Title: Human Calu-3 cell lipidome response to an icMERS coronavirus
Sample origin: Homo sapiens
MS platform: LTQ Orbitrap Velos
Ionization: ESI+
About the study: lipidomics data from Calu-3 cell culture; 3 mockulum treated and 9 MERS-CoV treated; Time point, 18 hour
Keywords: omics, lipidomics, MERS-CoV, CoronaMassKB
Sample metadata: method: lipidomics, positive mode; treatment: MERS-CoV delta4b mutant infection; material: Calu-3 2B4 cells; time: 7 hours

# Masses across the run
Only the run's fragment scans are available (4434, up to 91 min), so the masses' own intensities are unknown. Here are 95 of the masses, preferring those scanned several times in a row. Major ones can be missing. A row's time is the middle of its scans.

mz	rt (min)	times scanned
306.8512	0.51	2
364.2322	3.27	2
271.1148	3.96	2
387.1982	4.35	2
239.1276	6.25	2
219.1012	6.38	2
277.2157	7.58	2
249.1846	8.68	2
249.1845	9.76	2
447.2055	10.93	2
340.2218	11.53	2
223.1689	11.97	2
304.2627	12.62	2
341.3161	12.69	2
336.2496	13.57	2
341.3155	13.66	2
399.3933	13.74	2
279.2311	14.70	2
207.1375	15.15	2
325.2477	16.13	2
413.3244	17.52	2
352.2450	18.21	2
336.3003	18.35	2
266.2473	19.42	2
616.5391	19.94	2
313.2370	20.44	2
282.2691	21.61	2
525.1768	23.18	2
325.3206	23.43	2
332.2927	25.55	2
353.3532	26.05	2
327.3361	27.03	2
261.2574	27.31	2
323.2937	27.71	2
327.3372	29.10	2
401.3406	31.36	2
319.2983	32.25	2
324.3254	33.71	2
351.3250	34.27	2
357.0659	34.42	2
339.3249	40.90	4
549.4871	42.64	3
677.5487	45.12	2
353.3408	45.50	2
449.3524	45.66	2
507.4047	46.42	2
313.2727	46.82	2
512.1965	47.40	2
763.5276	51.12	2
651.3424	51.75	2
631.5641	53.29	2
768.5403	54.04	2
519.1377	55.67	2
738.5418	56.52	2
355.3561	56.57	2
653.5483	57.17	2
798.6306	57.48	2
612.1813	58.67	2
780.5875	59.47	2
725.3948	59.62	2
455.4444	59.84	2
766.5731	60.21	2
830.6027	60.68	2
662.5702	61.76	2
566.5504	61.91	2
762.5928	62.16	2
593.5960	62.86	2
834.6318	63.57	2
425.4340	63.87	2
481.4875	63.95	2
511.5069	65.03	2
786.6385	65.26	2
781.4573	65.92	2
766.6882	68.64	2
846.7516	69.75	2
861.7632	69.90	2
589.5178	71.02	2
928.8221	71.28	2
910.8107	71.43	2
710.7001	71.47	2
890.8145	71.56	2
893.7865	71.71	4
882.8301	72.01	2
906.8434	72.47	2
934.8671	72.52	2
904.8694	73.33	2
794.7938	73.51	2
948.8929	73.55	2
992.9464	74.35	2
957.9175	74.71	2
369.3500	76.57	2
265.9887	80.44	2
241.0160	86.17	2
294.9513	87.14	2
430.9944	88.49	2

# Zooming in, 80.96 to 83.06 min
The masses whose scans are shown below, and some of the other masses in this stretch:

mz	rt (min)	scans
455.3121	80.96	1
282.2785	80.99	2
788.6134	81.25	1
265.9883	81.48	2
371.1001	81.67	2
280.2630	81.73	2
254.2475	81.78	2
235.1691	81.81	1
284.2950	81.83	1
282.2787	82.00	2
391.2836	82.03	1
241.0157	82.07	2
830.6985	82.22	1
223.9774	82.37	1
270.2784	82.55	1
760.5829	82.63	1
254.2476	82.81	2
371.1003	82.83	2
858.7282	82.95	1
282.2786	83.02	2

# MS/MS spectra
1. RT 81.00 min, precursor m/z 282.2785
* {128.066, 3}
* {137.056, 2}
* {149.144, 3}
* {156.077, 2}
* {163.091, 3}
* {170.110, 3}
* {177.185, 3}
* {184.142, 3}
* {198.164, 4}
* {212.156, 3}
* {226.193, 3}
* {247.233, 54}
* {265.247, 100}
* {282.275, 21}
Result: Best ion formula, uncertain: C18H36NO+. Some main peaks are unassigned, so the spectrum may be mixed.

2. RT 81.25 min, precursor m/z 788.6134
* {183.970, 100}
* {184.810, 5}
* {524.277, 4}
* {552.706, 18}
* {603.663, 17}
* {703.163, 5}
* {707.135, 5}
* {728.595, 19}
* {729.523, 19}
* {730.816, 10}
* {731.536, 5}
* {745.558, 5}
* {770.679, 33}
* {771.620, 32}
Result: Best ion formula, uncertain: C44H87NO8P+.

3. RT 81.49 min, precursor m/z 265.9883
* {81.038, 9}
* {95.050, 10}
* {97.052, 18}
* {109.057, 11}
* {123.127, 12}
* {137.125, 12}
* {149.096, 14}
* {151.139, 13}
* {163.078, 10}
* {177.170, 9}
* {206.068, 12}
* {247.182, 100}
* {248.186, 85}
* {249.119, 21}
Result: Reads as inorganic or metal-containing ion. This scan alone may not settle the call.

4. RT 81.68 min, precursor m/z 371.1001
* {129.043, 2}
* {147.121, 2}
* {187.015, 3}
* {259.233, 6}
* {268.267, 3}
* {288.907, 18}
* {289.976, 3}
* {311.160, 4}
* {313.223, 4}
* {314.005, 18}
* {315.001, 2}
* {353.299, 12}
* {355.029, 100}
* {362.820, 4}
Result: Reads as siloxane background ion. This scan alone may not settle the call.

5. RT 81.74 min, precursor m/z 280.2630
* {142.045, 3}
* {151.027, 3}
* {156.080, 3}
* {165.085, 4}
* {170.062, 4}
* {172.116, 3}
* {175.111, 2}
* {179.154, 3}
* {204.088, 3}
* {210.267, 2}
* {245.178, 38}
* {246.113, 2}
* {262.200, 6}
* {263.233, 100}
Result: Best ion formula, uncertain: C18H34NO+.

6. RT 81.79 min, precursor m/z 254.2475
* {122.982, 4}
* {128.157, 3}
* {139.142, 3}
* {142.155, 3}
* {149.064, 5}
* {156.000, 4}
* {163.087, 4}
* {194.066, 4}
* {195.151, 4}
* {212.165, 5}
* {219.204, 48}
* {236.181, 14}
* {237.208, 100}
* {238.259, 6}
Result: Composition C16H32NO+; not identified further. This scan alone may not settle the call.

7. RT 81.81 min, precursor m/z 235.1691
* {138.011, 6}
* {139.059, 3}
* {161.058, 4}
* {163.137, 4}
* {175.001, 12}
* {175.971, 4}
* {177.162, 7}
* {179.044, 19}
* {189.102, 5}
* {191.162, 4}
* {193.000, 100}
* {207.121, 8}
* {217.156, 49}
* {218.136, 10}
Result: Best ion formula, uncertain: C15H23O2+. This scan alone may not settle the call. Some main peaks are unassigned, so the spectrum may be mixed.

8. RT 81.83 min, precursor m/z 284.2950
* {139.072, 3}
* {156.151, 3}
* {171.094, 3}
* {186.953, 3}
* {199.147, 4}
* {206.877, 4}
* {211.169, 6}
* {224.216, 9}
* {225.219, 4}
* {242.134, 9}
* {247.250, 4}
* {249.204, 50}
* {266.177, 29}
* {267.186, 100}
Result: Best ion formula, uncertain: C18H38NO+. This scan alone may not settle the call.

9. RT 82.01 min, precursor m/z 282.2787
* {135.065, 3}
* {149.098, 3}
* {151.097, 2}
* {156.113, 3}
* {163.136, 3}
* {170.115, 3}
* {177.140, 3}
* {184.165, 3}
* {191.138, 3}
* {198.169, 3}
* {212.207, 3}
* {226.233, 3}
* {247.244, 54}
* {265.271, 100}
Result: Best ion formula, uncertain: C18H36NO+. Some main peaks are unassigned, so the spectrum may be mixed.

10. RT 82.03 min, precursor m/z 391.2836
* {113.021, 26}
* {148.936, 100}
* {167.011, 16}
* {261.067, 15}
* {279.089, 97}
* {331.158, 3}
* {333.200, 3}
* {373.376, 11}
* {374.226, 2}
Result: Best ion formula, uncertain: C24H39O4+. This scan alone may not settle the call. Some main peaks are unassigned, so the spectrum may be mixed.

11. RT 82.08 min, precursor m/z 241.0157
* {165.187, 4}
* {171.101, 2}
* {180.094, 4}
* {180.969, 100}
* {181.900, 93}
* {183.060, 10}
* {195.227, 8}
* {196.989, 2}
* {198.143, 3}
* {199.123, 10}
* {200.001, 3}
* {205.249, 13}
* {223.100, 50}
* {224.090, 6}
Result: Reads as inorganic or metal-containing ion.

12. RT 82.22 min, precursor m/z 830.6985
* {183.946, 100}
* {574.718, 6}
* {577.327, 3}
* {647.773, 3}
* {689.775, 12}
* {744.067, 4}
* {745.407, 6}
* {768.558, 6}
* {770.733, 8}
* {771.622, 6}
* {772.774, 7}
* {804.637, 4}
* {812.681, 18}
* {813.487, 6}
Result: Best ion formula, uncertain: C48H97NO7P+. This scan alone may not settle the call. Some main peaks are unassigned, so the spectrum may be mixed.

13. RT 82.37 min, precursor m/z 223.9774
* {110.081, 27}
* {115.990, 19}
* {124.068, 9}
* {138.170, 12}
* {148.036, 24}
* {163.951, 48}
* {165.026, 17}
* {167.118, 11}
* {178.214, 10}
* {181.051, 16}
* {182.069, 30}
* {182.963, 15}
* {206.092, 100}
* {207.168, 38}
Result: Unassigned.

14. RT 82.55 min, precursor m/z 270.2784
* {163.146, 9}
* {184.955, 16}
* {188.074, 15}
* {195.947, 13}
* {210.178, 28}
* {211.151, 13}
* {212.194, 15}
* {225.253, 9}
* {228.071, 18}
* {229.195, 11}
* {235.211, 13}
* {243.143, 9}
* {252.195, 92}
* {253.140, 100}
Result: Best ion formula, uncertain: C17H36NO+. This scan alone may not settle the call.

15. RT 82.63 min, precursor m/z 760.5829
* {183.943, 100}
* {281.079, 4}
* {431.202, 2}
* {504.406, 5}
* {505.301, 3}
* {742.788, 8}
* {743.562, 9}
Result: Best ion formula, uncertain: C42H83NO8P+. This scan alone may not settle the call. Some main peaks are unassigned, so the spectrum may be mixed.

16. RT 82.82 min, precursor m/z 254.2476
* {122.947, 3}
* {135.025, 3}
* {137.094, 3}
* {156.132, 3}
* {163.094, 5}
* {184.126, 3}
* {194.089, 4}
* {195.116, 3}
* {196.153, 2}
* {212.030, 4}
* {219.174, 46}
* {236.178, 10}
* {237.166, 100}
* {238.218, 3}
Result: Composition C16H32NO+; not identified further. This scan alone may not settle the call. Some main peaks are unassigned, so the spectrum may be mixed.

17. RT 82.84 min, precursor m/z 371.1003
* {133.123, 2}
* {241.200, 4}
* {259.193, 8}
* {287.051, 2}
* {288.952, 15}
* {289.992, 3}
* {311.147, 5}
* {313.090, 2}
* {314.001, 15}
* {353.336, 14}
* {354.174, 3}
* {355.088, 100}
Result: Reads as siloxane background ion. This scan alone may not settle the call.

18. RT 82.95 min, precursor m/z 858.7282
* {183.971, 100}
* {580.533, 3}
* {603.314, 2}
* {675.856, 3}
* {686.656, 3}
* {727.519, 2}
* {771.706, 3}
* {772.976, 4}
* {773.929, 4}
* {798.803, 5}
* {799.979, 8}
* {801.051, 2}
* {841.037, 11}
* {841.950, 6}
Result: Best ion formula, uncertain: C50H101NO7P+. This ion alone may not settle the call. Some main peaks are unassigned, so the spectrum may be mixed.

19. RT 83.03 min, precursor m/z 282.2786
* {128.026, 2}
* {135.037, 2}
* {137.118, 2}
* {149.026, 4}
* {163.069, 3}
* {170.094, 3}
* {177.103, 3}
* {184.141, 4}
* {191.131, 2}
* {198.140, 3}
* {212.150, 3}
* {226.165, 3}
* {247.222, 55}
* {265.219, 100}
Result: Composition C18H36NO+; not identified further. This scan alone may not settle the call. Some main peaks are unassigned, so the spectrum may be mixed.

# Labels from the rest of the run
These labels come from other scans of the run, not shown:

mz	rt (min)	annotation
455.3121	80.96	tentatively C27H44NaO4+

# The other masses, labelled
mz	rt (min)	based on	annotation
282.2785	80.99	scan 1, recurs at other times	tentatively C18H36NO+ (the spectrum may be mixed) (perhaps background, or a peak's tail)
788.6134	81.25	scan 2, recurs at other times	tentatively C44H87NO8P+ (perhaps background, or a peak's tail)
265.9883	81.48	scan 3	probably an inorganic or metal-containing ion
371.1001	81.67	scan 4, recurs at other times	probably a siloxane background ion (perhaps background, or a peak's tail)
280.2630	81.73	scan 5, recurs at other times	tentatively C18H34NO+ (perhaps background, or a peak's tail)
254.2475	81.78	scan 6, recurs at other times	probably C16H32NO+ (perhaps background, or a peak's tail)
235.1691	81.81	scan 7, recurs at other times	tentatively C15H23O2+ (the spectrum may be mixed) (perhaps background, or a peak's tail)
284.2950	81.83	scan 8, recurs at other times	tentatively C18H38NO+ (perhaps background, or a peak's tail)
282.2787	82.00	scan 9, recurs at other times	tentatively C18H36NO+ (the spectrum may be mixed) (perhaps background, or a peak's tail)
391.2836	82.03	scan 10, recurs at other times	tentatively C24H39O4+ (the spectrum may be mixed) (perhaps background, or a peak's tail)
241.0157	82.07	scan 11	probably an inorganic or metal-containing ion
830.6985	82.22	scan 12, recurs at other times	tentatively C48H97NO7P+ (the spectrum may be mixed) (perhaps background, or a peak's tail)
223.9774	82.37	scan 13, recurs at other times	unlabelled (perhaps background, or a peak's tail)
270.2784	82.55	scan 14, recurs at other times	tentatively C17H36NO+ (perhaps background, or a peak's tail)
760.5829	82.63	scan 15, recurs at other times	tentatively C42H83NO8P+ (the spectrum may be mixed) (perhaps background, or a peak's tail)
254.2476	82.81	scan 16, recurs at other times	probably C16H32NO+ (the spectrum may be mixed) (perhaps background, or a peak's tail)
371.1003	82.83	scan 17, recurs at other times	probably a siloxane background ion (perhaps background, or a peak's tail)
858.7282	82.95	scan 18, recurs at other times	tentatively C50H101NO7P+ (the spectrum may be mixed) (perhaps background, or a peak's tail)
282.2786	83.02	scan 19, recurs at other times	probably C18H36NO+ (the spectrum may be mixed) (perhaps background, or a peak's tail)